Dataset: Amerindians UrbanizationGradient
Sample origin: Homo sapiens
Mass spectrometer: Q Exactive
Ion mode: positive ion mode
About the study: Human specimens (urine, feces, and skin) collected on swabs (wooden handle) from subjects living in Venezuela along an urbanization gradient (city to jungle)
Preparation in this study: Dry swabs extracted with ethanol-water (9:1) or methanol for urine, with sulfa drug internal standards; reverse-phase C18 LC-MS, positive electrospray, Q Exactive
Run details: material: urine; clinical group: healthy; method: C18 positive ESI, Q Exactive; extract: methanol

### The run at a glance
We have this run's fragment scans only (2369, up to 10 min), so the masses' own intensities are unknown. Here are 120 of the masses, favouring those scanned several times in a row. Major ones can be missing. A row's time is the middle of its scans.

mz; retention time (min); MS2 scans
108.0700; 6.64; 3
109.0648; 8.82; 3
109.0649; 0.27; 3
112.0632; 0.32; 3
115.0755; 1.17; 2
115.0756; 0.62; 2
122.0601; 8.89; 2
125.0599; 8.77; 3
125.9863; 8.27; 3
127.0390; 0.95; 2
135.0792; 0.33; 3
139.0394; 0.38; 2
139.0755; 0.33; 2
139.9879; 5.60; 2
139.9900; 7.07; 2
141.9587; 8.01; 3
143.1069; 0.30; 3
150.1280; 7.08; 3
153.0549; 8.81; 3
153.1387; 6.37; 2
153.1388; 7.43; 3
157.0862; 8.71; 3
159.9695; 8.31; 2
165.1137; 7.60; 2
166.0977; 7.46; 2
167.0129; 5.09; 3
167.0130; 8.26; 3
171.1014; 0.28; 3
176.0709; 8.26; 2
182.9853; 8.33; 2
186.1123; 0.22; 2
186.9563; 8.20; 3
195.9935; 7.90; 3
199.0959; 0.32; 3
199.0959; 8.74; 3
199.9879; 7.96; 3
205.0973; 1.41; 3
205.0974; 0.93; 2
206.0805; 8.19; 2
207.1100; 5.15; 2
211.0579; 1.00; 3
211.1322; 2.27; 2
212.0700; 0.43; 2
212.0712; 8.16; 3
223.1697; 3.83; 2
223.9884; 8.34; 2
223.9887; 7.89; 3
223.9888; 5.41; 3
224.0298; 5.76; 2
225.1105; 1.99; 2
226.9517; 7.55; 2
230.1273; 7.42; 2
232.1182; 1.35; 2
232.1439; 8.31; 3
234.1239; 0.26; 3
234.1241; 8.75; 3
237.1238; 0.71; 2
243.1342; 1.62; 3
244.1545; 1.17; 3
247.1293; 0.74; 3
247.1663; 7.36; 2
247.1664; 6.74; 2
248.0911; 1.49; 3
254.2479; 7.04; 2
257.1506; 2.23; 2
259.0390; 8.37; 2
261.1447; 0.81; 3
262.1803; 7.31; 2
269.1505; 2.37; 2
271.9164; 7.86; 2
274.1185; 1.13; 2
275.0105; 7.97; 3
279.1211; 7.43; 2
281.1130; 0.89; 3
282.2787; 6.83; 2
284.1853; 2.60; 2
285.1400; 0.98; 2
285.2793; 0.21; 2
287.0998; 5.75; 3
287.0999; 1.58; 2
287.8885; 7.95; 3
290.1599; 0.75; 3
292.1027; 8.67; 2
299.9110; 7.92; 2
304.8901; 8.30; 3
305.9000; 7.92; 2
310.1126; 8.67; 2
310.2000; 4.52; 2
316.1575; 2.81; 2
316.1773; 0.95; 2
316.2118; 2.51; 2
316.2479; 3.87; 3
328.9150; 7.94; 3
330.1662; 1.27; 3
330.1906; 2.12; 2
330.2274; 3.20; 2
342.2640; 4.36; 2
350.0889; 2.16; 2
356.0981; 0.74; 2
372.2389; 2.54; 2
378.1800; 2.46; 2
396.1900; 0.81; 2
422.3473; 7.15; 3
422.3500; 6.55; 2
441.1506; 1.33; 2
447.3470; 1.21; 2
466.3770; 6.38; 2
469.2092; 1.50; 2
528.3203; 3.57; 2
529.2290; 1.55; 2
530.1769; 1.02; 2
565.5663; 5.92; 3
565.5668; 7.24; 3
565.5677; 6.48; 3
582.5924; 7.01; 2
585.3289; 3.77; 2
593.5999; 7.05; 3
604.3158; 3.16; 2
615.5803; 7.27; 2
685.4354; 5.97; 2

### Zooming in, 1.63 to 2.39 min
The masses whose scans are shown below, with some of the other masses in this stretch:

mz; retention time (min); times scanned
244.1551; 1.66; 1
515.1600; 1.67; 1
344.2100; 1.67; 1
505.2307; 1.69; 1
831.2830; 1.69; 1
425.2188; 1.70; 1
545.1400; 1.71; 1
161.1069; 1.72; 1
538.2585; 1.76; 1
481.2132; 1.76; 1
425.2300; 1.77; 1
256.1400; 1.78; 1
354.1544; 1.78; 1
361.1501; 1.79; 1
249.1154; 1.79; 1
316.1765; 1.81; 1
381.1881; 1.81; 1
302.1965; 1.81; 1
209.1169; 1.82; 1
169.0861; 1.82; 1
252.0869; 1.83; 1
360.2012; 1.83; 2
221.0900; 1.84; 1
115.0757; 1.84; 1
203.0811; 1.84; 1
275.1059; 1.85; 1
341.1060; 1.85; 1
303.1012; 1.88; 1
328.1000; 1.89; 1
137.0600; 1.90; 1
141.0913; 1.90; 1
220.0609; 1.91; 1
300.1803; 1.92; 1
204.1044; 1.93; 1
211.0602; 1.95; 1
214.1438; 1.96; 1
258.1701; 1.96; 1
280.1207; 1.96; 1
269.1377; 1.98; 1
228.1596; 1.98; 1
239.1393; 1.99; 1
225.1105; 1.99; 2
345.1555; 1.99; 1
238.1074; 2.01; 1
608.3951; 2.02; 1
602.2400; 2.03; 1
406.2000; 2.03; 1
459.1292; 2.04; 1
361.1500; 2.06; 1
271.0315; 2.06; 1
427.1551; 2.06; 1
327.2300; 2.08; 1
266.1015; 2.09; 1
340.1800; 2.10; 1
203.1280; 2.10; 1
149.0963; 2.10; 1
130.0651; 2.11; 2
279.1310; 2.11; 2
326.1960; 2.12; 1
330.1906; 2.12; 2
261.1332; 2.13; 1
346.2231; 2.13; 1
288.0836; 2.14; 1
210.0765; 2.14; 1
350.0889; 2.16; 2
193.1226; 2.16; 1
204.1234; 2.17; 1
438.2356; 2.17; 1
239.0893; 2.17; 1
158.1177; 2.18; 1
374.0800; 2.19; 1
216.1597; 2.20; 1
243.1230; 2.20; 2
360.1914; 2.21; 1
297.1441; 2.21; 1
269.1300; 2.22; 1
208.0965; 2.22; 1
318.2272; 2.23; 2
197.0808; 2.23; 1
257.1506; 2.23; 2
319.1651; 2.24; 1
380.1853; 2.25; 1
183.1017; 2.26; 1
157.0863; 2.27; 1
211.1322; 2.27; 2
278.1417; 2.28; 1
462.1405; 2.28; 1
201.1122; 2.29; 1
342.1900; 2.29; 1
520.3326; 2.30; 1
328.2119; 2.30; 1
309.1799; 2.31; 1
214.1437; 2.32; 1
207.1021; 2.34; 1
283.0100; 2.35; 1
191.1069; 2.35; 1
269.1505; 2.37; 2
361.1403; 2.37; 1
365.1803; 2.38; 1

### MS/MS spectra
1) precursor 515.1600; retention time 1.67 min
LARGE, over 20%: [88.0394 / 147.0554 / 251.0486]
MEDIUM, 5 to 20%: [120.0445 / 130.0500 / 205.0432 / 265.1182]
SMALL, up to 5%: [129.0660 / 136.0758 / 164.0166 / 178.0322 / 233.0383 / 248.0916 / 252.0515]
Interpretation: Fragments with one fitting formula: 130.0500 C5H8NO3+, 88.0394 C3H6NO2+.

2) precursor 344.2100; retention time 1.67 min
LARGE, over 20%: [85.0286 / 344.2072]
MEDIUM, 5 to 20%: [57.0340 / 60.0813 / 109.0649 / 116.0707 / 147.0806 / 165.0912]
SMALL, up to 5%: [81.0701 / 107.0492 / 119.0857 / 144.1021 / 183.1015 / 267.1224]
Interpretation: Fragments with one fitting formula: 116.0707 C5H10NO2+, 109.0649 C7H9O+, 85.0286 C4H5O2+, 60.0813 C3H10N+, 57.0340 C3H5O+.

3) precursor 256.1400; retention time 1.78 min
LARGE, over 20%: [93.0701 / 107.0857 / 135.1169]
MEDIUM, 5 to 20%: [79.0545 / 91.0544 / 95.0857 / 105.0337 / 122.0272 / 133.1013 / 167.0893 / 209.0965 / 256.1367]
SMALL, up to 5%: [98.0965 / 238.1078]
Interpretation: No annotation.

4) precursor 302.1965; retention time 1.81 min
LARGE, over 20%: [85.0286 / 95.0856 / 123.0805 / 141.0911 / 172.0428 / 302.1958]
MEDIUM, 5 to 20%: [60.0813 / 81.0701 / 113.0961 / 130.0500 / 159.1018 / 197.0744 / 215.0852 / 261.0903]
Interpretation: Lipid: CAR 8:1;O (C15H27NO5, [M+H]+).
Fragment ions: 60.0813 = C3H10N+; 81.0701 = C6H9+; 85.0286 = C4H5O2+; 95.0856 = C7H11+; 113.0961 = C7H13O+; 123.0805 = C8H11O+; 130.0500 = C5H8NO3+; 141.0911 = C8H13O2+; 159.1018 = C8H15O3+; 302.1958 = C15H28NO5+ (precursor)

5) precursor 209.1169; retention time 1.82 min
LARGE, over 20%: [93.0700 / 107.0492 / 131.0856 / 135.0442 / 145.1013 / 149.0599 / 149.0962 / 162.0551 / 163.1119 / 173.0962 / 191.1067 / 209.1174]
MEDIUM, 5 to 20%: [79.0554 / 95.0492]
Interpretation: Ion formula C12H17O3+; adduct and structure open.
Fragment ions: 93.0700 = C7H9+; 95.0492 = C6H7O+; 107.0492 = C7H7O+; 131.0856 = C10H11+ loss of C2H6O3; 135.0442 = C8H7O2+ loss of C4H10O; 145.1013 = C11H13+ loss of CH2O2 + H2O; 149.0599 = C9H9O2+ loss of C3H8O; 149.0962 = C10H13O+ loss of C2H4O2; 163.1119 = C11H15O+ loss of CH2O2; 173.0962 = C12H13O+ loss of 2 H2O; 191.1067 = C12H15O2+ loss of H2O; 209.1174 = C12H17O3+ (precursor)

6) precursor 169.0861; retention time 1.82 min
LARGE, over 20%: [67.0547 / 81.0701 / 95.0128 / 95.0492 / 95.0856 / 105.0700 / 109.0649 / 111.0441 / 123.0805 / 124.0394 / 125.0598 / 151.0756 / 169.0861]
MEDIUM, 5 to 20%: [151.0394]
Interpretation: C9H13O3+; most likely C9H12O3 as [M+H]+. No structure assigned.
Fragment ions: 67.0547 = C5H7+; 81.0701 = C6H9+ loss of C3H4O3; 95.0128 = C5H3O2+ loss of C4H10O; 95.0492 = C6H7O+ loss of C3H6O2; 95.0856 = C7H11+ loss of C2H2O3; 105.0700 = C8H9+ loss of CH2O2 + H2O; 109.0649 = C7H9O+ loss of C2H4O2; 111.0441 = C6H7O2+ loss of C3H6O; 123.0805 = C8H11O+ loss of CH2O2; 125.0598 = C7H9O2+ loss of C2H4O; 151.0756 = C9H11O2+ loss of H2O; 169.0861 = C9H13O3+ (precursor)

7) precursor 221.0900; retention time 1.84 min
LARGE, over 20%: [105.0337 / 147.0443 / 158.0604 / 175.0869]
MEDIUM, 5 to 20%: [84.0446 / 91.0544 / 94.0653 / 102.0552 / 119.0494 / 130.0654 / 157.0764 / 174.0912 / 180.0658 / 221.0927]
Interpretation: C11H13N2O3+; most likely C11H12N2O3 as [M+H]+. No structure assigned.
Fragment ions: 84.0446 = C4H6NO+; 91.0544 = C7H7+; 94.0653 = C6H8N+; 102.0552 = C4H8NO2+; 105.0337 = C7H5O+; 119.0494 = C8H7O+; 130.0654 = C9H8N+ loss of C2H5NO3; 147.0443 = C9H7O2+ loss of C2H6N2O; 157.0764 = C10H9N2+ loss of CH2O2 + H2O; 158.0604 = C10H8NO+ loss of CH5NO2; 175.0869 = C10H11N2O+ loss of CH2O2; 180.0658 = C9H10NO3+ loss of C2H3N; 221.0927 = C11H13N2O3+ (precursor)

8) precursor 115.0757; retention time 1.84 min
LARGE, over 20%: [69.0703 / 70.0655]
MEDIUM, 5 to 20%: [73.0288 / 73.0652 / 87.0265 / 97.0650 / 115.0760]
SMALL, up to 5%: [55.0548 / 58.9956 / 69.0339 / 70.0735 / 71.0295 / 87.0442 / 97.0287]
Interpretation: Precursor loses C2H2O to 73.0652, CH2O2 to 69.0703. Fragments with one fitting formula: 97.0650 C6H9O+, 73.0652 C4H9O+, 73.0288 C3H5O2+, 70.0655 C4H8N+, 69.0703 C5H9+.

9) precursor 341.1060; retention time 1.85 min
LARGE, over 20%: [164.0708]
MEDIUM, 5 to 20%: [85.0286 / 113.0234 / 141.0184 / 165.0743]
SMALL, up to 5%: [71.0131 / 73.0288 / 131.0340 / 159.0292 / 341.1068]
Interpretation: Fragments with one fitting formula: 113.0234 C5H5O3+, 85.0286 C4H5O2+.

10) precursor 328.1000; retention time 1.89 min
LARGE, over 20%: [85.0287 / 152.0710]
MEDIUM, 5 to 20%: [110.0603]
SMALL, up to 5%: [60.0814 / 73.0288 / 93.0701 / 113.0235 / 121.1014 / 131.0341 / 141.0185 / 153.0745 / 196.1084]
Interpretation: Fragments with one fitting formula: 152.0710 C8H10NO2+, 110.0603 C6H8NO+, 85.0287 C4H5O2+.

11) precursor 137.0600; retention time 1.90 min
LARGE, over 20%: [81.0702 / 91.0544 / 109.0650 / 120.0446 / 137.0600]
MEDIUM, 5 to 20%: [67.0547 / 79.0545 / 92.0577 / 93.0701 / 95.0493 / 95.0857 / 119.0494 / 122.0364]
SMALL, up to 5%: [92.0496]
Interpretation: C8H9O2+; most likely C8H8O2 as [M+H]+. No structure assigned.
Fragment ions: 67.0547 = C5H7+ loss of C3H2O2; 79.0545 = C6H7+ loss of C2H2O2; 81.0702 = C6H9+ loss of C2O2; 91.0544 = C7H7+ loss of CH2O2; 93.0701 = C7H9+ loss of CO2; 95.0493 = C6H7O+ loss of C2H2O; 109.0650 = C7H9O+ loss of CO; 119.0494 = C8H7O+ loss of H2O; 122.0364 = C7H6O2+•; 137.0600 = C8H9O2+ (precursor)
Structure candidates for C8H8O2 [M+H]+, most likely first: 4-ethylcyclohexa-3,5-diene-1,2-dione, CCC1=CC(=O)C(=O)C=C1, p=0.05; 3-ethylcyclohexa-3,5-diene-1,2-dione, CCC1=CC=CC(=O)C1=O, p=0.05; 2,6-Dimethylbenzoquinone, CC1=CC(=O)C=C(C)C1=O, p=0.04; none of these, p=0.86

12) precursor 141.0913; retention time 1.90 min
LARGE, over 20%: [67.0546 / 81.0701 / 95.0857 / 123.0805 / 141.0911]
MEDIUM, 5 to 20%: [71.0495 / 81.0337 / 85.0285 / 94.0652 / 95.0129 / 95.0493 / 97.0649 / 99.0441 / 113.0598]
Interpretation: C8H13O2+; most likely C8H12O2 as [M+H]+. No structure assigned.
Fragment ions: 67.0546 = C5H7+ loss of C3H6O2; 71.0495 = C4H7O+ loss of C4H6O; 81.0337 = C5H5O+ loss of C3H8O; 81.0701 = C6H9+ loss of C2H4O2; 85.0285 = C4H5O2+ loss of C4H8; 95.0493 = C6H7O+ loss of C2H6O; 95.0857 = C7H11+ loss of CH2O2; 97.0649 = C6H9O+ loss of C2H4O; 99.0441 = C5H7O2+ loss of C3H6; 113.0598 = C6H9O2+ loss of C2H4; 123.0805 = C8H11O+ loss of H2O; 141.0911 = C8H13O2+ (precursor)

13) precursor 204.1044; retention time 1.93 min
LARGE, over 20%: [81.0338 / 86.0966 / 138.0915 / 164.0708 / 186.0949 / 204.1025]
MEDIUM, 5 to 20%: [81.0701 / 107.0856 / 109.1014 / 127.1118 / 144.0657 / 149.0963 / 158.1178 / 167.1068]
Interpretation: Precursor loses H2O to 186.0949. Ranked ion formulas (unconfirmed): C9H18NO2S+ 0.68. If right, neutral C9H17NO2S, [M+H]+. If C9H18NO2S+: assigned ions: 186.0949 C9H16NOS+, 158.1178 C8H16NO2+, 138.0915 C8H12NO+, 127.1118 C8H15O+, 109.1014 C8H13+, 107.0856 C8H11+, 86.0966 C5H12N+, 81.0701 C6H9+, 81.0338 C5H5O+.

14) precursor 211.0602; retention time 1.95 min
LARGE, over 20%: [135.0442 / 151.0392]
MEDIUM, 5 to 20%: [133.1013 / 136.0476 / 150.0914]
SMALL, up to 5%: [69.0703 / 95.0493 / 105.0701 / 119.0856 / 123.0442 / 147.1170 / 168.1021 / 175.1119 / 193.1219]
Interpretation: C10H11O5+; most likely C10H10O5 as [M+H]+. No structure assigned.
Fragment ions: 135.0442 = C8H7O2+ loss of C2H4O3; 151.0392 = C8H7O3+ loss of C2H4O2

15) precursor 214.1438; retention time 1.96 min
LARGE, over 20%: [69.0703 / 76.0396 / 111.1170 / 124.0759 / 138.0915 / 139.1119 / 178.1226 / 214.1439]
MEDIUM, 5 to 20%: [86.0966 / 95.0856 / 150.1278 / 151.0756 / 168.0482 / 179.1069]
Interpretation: Ion formula C11H20NO3+; adduct and structure open. Class: Carboxylic acids and derivatives.
Fragment ions: 69.0703 = C5H9+; 76.0396 = C2H6NO2+; 86.0966 = C5H12N+; 95.0856 = C7H11+; 111.1170 = C8H15+; 124.0759 = C7H10NO+ loss of C4H10O2; 138.0915 = C8H12NO+ loss of C3H8O2; 139.1119 = C9H15O+ loss of C2H5NO2; 150.1278 = C10H16N+ loss of CH2O2 + H2O; 151.0756 = C9H11O2+; 178.1226 = C11H16NO+ loss of 2 H2O; 179.1069 = C11H15O2+ loss of H2O + NH3; 214.1439 = C11H20NO3+ (precursor)

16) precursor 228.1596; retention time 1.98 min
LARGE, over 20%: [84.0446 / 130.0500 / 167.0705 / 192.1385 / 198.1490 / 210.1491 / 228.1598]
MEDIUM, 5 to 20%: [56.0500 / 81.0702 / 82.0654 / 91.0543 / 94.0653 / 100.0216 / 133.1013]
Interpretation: Ion formula C12H22NO3+; adduct and structure open.
Fragment ions: 56.0500 = C3H6N+; 81.0702 = C6H9+; 82.0654 = C5H8N+; 84.0446 = C4H6NO+; 91.0543 = C7H7+; 94.0653 = C6H8N+; 130.0500 = C5H8NO3+ loss of C7H14; 133.1013 = C10H13+; 192.1385 = C12H18NO+ loss of 2 H2O; 198.1490 = C11H20NO2+ loss of CH2O; 210.1491 = C12H20NO2+ loss of H2O; 228.1598 = C12H22NO3+ (precursor)

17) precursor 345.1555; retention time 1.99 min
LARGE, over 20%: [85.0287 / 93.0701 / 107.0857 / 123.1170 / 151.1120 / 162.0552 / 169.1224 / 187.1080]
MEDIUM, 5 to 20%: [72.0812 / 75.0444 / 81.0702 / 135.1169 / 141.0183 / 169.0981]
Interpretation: Ion formula probably C16H25O8+.
Fragment ions: 75.0444 = C3H7O2+; 81.0702 = C6H9+; 85.0287 = C4H5O2+; 93.0701 = C7H9+; 107.0857 = C8H11+; 123.1170 = C9H15+; 135.1169 = C10H15+; 141.0183 = C6H5O4+; 151.1120 = C10H15O+; 169.1224 = C10H17O2+

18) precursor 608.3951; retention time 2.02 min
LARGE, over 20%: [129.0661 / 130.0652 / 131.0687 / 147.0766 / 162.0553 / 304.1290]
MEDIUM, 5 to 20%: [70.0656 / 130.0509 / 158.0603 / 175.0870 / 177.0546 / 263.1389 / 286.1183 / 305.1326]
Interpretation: Fragments with one fitting formula: 147.0766 C5H11N2O3+, 130.0652 C9H8N+, 130.0509 C5H8NO3+, 129.0661 C5H9N2O2+, 70.0656 C4H8N+.

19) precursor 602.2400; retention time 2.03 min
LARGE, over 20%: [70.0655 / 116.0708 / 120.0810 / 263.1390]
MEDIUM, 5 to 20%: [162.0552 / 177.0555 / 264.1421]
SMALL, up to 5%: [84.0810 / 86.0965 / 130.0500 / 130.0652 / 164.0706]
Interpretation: Fragments with one fitting formula: 120.0810 C8H10N+, 116.0708 C5H10NO2+, 70.0655 C4H8N+.

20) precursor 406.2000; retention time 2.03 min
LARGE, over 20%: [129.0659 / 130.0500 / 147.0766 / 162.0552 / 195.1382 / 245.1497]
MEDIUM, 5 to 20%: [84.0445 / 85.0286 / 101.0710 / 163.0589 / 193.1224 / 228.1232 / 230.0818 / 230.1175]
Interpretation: Fragments with one fitting formula: 147.0766 C5H11N2O3+, 130.0500 C5H8NO3+, 129.0659 C5H9N2O2+, 101.0710 C4H9N2O+, 85.0286 C4H5O2+, 84.0445 C4H6NO+. Ranked ion formulas (unconfirmed): C17H32N3O6S+ 0.10.

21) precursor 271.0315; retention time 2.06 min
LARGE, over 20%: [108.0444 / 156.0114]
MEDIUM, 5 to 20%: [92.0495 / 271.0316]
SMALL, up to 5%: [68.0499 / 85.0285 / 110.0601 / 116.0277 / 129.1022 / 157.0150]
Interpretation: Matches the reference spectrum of sulfamethizole. Formula C9H10N4O2S2, ion [M+H]+, structure Cc1nnc(NS(=O)(=O)c2ccc(N)cc2)s1. Compound class: Benzenoids / Benzene and substituted derivatives.
Fragment ions: 92.0495 = C6H6N+; 108.0444 = C6H6NO+; 110.0601 = C6H8NO+; 116.0277 = C3H6N3S+; 156.0114 = C6H6NO2S+; 271.0316 = C9H11N4O2S2+ (precursor)

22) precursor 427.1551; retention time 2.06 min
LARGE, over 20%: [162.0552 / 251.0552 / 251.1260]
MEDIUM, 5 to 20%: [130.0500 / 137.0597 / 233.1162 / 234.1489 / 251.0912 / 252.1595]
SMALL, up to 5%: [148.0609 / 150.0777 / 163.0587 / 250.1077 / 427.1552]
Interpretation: Ion formula probably C16H23N6O8+. This scan alone may not settle the call.
Fragment ions: 130.0500 = C5H8NO3+; 137.0597 = C8H9O2+; 162.0552 = C9H8NO2+; 251.0552 = C12H11O6+; 251.1260 = C10H15N6O2+; 427.1552 = C16H23N6O8+ (precursor)
Structure candidates for C16H22N6O8 [M+H]+, most likely first: CC(O)C(NC(=O)N(C)c1ncnc2c1ncn2C1OC(CO)C(O)C1O)C(=O)O, p=0.27; none of these, p=0.73

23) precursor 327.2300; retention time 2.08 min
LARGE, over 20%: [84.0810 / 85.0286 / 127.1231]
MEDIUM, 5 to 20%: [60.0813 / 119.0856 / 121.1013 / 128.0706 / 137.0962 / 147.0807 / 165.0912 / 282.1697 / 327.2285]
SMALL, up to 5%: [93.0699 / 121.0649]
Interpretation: Fragments with one fitting formula: 127.1231 C7H15N2+, 121.1013 C9H13+, 119.0856 C9H11+, 85.0286 C4H5O2+, 84.0810 C5H10N+, 60.0813 C3H10N+.

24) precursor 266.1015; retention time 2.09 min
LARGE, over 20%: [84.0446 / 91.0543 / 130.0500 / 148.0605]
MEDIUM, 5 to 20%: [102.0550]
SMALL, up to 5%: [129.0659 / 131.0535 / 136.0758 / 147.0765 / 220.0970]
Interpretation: N-Phenylacetylglutamic acid, C13H15NO5, [M+H]+, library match (level 2). SMILES O=C(O)CCC(NC(=O)Cc1ccccc1)C(=O)O. Compound class: Organic acids and derivatives > Carboxylic acids and derivatives.
Fragment ions: 84.0446 = C4H6NO+; 91.0543 = C7H7+ benzyl/tropylium; 102.0550 = C4H8NO2+; 130.0500 = C5H8NO3+; 148.0605 = C5H10NO4+; 220.0970 = C12H14NO3+ loss of CH2O2

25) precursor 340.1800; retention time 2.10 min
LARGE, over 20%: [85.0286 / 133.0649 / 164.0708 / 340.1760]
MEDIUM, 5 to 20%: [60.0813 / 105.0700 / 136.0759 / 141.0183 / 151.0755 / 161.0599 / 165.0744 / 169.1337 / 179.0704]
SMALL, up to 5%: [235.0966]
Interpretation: Fragments with one fitting formula: 136.0759 C8H10NO+, 105.0700 C8H9+, 85.0286 C4H5O2+, 60.0813 C3H10N+.

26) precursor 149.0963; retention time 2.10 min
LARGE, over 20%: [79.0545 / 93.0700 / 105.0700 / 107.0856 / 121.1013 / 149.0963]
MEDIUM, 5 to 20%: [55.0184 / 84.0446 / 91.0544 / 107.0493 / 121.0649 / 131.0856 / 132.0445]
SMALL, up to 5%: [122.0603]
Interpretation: Ion formula C10H13O+; adduct and structure open.
Fragment ions: 55.0184 = C3H3O+ loss of C7H10; 79.0545 = C6H7+ loss of C4H6O; 91.0544 = C7H7+ loss of C3H6O; 93.0700 = C7H9+ loss of C3H4O; 105.0700 = C8H9+ loss of C2H4O; 107.0493 = C7H7O+ loss of C3H6; 107.0856 = C8H11+ loss of C2H2O; 121.0649 = C8H9O+ loss of C2H4; 121.1013 = C9H13+ loss of CO; 131.0856 = C10H11+ loss of H2O; 149.0963 = C10H13O+ (precursor)

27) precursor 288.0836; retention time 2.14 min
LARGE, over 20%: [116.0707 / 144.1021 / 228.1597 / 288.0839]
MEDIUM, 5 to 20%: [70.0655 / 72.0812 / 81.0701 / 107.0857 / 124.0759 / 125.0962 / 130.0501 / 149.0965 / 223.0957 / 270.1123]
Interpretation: Appears at about the same time as scan 24, and together they fit one molecule, C13H15NO5, as [M+H]+ there and [M+Na]+ here. Going by this scan only: Fragments with one fitting formula: 149.0965 C10H13O+, 144.1021 C7H14NO2+, 130.0501 C5H8NO3+, 125.0962 C8H13O+, 124.0759 C7H10NO+, 116.0707 C5H10NO2+, 107.0857 C8H11+, 81.0701 C6H9+, 72.0812 C4H10N+, 70.0655 C4H8N+.

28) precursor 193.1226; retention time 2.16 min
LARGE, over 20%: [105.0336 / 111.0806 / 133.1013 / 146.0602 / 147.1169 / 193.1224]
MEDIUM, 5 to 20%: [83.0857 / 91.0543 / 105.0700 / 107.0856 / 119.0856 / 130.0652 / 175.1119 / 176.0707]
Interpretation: Ion formula C12H17O2+; adduct and structure open.
Fragment ions: 83.0857 = C6H11+; 91.0543 = C7H7+; 105.0336 = C7H5O+ loss of C5H12O; 105.0700 = C8H9+ loss of C4H8O2; 107.0856 = C8H11+ loss of C4H6O2; 111.0806 = C7H11O+ loss of C5H6O; 119.0856 = C9H11+ loss of C3H6O2; 133.1013 = C10H13+ loss of C2H4O2; 147.1169 = C11H15+ loss of CH2O2; 175.1119 = C12H15O+ loss of H2O; 193.1224 = C12H17O2+ (precursor)

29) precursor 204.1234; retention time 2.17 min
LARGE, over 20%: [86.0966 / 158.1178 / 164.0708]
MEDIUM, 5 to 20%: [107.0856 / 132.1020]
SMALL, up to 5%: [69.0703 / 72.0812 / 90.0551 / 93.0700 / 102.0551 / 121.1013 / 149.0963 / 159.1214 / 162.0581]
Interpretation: Ion formula C9H18NO4+; adduct and structure open. Class: Carboxylic acids and derivatives.
Fragment ions: 86.0966 = C5H12N+; 90.0551 = C3H8NO2+; 102.0551 = C4H8NO2+; 107.0856 = C8H11+; 132.1020 = C6H14NO2+ loss of C3H4O2; 158.1178 = C8H16NO2+ loss of CH2O2

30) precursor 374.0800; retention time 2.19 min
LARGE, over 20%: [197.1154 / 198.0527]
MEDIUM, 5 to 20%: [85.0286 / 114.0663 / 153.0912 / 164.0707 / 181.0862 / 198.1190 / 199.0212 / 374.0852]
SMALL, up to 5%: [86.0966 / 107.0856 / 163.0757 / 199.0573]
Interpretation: Fragments with one fitting formula: 114.0663 C4H8N3O+, 85.0286 C4H5O2+. Ranked ion formulas (unconfirmed): C17H16N3O5S+ 0.34.

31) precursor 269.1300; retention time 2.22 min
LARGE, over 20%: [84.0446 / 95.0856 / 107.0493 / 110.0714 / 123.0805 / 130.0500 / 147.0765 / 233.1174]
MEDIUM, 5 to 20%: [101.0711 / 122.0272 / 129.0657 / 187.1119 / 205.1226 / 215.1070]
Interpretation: Fragments with one fitting formula: 129.0657 C5H9N2O2+, 107.0493 C7H7O+, 101.0711 C4H9N2O+, 95.0856 C7H11+, 84.0446 C4H6NO+.

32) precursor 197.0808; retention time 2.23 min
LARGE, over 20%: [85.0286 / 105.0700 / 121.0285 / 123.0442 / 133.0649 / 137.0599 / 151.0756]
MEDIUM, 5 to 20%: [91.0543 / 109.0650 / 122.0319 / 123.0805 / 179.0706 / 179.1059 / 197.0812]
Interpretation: Ion formula C10H13O4+; adduct and structure open.
Fragment ions: 85.0286 = C4H5O2+; 91.0543 = C7H7+; 105.0700 = C8H9+ loss of C2H4O4; 109.0650 = C7H9O+ loss of C3H4O3; 121.0285 = C7H5O2+ loss of C3H8O2; 123.0442 = C7H7O2+ loss of C3H6O2; 123.0805 = C8H11O+ loss of C2H2O3; 133.0649 = C9H9O+ loss of CH2O2 + H2O; 137.0599 = C8H9O2+ loss of C2H4O2; 151.0756 = C9H11O2+ loss of CH2O2; 179.0706 = C10H11O3+ loss of H2O; 197.0812 = C10H13O4+ (precursor)

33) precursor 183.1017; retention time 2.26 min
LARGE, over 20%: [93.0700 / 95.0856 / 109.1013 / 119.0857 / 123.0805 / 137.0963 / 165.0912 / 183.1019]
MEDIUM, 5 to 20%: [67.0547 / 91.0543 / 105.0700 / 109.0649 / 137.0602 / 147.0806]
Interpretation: Ion formula C10H15O3+; adduct and structure open.
Fragment ions: 67.0547 = C5H7+; 91.0543 = C7H7+ loss of C3H8O3; 93.0700 = C7H9+ loss of C3H6O3; 95.0856 = C7H11+ loss of C3H4O3; 105.0700 = C8H9+ loss of C2H6O3; 109.0649 = C7H9O+ loss of C3H6O2; 109.1013 = C8H13+ loss of C2H2O3; 119.0857 = C9H11+ loss of CH2O2 + H2O; 123.0805 = C8H11O+ loss of C2H4O2; 137.0602 = C8H9O2+ loss of C2H6O; 137.0963 = C9H13O+ loss of CH2O2; 147.0806 = C10H11O+ loss of 2 H2O; 165.0912 = C10H13O2+ loss of H2O; 183.1019 = C10H15O3+ (precursor)

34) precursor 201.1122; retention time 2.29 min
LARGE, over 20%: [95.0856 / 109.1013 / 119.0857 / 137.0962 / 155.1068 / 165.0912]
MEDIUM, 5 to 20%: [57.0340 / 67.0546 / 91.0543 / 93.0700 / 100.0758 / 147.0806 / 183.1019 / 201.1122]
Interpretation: Ion formula C10H17O4+; adduct and structure open.
Fragment ions: 57.0340 = C3H5O+; 67.0546 = C5H7+; 91.0543 = C7H7+; 93.0700 = C7H9+; 95.0856 = C7H11+; 109.1013 = C8H13+ loss of C2H4O4; 119.0857 = C9H11+; 137.0962 = C9H13O+ loss of CH2O2 + H2O; 147.0806 = C10H11O+ loss of 3 H2O; 155.1068 = C9H15O2+ loss of CH2O2; 165.0912 = C10H13O2+ loss of 2 H2O; 183.1019 = C10H15O3+ loss of H2O; 201.1122 = C10H17O4+ (precursor)

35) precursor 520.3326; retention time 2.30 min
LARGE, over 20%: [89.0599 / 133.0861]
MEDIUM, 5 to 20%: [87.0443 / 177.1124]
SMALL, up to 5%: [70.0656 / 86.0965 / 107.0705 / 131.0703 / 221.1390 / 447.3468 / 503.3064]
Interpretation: C22H46O12, seen as [M+NH4]+. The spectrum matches undecaethylene glycol, OCCOCCOCCOCCOCCOCCOCCOCCOCCOCCOCCO (MSI level 2). (Organic oxygen compounds / Organooxygen compounds).
Fragment ions: 87.0443 = C4H7O2+; 89.0599 = C4H9O2+; 131.0703 = C6H11O3+; 133.0861 = C6H13O3+; 177.1124 = C8H17O4+; 221.1390 = C10H21O5+; 503.3064 = C22H47O12+ loss of NH3

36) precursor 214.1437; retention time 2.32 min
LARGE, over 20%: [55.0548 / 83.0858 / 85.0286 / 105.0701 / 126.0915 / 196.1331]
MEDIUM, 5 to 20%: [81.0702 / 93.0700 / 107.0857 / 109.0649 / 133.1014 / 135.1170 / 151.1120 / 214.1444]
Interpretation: Ion formula C11H20NO3+; adduct and structure open.
Fragment ions: 55.0548 = C4H7+; 81.0702 = C6H9+; 83.0858 = C6H11+; 85.0286 = C4H5O2+; 93.0700 = C7H9+; 105.0701 = C8H9+; 107.0857 = C8H11+; 109.0649 = C7H9O+; 126.0915 = C7H12NO+ loss of C4H8O2; 133.1014 = C10H13+; 135.1170 = C10H15+ loss of CH5NO3; 151.1120 = C10H15O+ loss of CH5NO2; 196.1331 = C11H18NO2+ loss of H2O; 214.1444 = C11H20NO3+ (precursor)

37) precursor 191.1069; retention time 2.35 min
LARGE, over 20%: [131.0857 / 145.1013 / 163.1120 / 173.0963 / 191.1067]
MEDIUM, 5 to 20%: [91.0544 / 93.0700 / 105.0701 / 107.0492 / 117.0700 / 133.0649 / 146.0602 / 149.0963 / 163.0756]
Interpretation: Ion formula C12H15O2+; adduct and structure open. Possibly formed in the source.
Fragment ions: 91.0544 = C7H7+; 93.0700 = C7H9+ loss of C5H6O2; 105.0701 = C8H9+ loss of C4H6O2; 107.0492 = C7H7O+ loss of C5H8O; 117.0700 = C9H9+ loss of C3H6O2; 131.0857 = C10H11+ loss of C2H4O2; 133.0649 = C9H9O+ loss of C3H6O; 145.1013 = C11H13+ loss of CH2O2; 149.0963 = C10H13O+ loss of C2H2O; 163.0756 = C10H11O2+ loss of C2H4; 163.1120 = C11H15O+ loss of CO; 173.0963 = C12H13O+ loss of H2O; 191.1067 = C12H15O2+ (precursor)

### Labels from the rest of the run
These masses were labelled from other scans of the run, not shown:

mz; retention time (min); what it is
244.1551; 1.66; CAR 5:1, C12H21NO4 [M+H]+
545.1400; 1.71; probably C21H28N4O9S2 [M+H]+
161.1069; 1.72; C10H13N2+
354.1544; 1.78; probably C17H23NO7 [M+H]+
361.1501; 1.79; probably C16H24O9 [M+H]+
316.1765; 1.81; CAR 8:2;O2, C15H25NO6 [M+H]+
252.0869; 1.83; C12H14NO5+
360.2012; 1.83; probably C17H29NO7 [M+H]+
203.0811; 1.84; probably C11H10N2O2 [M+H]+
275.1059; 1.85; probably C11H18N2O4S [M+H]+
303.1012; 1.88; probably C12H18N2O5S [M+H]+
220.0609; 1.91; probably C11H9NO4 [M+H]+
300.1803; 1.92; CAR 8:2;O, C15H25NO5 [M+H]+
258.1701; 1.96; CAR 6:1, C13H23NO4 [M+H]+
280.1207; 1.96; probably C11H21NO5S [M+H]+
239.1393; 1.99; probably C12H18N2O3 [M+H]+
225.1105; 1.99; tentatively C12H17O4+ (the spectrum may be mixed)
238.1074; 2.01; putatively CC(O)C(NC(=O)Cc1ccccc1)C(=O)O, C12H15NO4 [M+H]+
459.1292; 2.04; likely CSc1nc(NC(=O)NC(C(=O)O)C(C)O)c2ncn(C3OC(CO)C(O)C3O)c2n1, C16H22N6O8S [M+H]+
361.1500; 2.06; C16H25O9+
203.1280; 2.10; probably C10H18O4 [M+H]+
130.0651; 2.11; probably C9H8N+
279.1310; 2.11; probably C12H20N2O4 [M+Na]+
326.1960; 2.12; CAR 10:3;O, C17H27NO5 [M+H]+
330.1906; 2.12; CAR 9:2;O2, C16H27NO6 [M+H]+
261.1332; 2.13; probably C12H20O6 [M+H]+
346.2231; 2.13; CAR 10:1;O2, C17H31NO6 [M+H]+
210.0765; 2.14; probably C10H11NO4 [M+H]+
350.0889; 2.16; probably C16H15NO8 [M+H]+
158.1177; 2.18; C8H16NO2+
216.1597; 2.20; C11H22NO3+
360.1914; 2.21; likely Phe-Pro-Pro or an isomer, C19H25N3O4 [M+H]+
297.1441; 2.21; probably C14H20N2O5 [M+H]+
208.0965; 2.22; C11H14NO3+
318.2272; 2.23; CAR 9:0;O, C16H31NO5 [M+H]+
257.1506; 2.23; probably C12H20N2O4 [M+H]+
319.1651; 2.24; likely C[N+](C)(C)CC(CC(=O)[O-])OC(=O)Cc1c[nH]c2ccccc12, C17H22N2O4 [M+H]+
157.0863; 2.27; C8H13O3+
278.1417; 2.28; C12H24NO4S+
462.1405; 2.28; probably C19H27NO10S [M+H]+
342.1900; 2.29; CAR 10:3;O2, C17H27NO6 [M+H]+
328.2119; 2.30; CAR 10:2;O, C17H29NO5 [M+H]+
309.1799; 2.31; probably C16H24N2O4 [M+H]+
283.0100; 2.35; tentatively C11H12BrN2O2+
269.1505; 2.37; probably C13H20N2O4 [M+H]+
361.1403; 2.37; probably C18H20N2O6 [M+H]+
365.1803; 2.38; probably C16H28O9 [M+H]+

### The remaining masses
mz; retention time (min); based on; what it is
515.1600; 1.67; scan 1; not assigned
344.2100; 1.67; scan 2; not assigned
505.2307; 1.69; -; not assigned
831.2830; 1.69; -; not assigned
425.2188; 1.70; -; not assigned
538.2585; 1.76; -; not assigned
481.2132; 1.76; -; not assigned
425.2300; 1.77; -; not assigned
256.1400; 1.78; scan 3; not assigned
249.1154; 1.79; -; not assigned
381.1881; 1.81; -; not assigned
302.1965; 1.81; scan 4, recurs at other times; CAR 8:1;O, C15H27NO5 [M+H]+ (perhaps background, or a peak's tail)
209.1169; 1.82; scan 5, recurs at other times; C12H17O3+ (perhaps background, or a peak's tail)
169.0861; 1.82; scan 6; probably C9H12O3 [M+H]+
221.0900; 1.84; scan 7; probably C11H12N2O3 [M+H]+
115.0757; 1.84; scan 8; not assigned
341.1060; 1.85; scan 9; not assigned
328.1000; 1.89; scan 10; not assigned
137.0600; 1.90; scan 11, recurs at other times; probably C8H8O2 [M+H]+ (perhaps background, or a peak's tail)
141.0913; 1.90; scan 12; probably C8H12O2 [M+H]+
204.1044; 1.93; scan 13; not assigned
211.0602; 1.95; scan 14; probably C10H10O5 [M+H]+
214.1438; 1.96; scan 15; C11H20NO3+
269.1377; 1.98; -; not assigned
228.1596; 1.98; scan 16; C12H22NO3+
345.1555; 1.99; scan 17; tentatively C16H25O8+
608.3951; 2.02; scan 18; not assigned
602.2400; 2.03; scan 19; not assigned
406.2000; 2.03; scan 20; not assigned
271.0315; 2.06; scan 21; putatively sulfamethizole, C9H10N4O2S2 [M+H]+, often an added standard
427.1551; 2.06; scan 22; tentatively C16H23N6O8+
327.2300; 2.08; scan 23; not assigned
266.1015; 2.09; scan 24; putatively N-Phenylacetylglutamic acid, C13H15NO5 [M+H]+
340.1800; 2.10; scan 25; not assigned
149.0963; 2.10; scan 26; C10H13O+
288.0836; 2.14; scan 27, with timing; probably [M+Na]+ of the molecule that gives 266.1015 (putatively N-Phenylacetylglutamic acid)
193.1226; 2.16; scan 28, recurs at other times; C12H17O2+ (perhaps background, or a peak's tail)
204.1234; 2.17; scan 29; C9H18NO4+
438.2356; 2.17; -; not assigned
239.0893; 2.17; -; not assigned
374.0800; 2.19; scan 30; not assigned
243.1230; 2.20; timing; probably [M+H-H2O]+ of the molecule that gives 261.1332 (C12H20O6)
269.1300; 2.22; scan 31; not assigned
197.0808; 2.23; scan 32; C10H13O4+
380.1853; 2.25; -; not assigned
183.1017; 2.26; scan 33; C10H15O3+
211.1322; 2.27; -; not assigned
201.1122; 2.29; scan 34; C10H17O4+
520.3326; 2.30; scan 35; putatively undecaethylene glycol, C22H46O12 [M+NH4]+, usually a lab contaminant
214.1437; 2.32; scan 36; C11H20NO3+
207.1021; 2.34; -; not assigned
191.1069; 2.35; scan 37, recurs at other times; C12H15O2+ (perhaps background, or a peak's tail)

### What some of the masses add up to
- At 2.09 min, 2 masses probably come from one molecule, putatively N-Phenylacetylglutamic acid (C13H15NO5): 266.1015 [M+H]+ and 288.0836 [M+Na]+.
- At 2.13 min, 2 masses probably come from one molecule, C12H20O6: 261.1332 [M+H]+ and 243.1230 [M+H-H2O]+.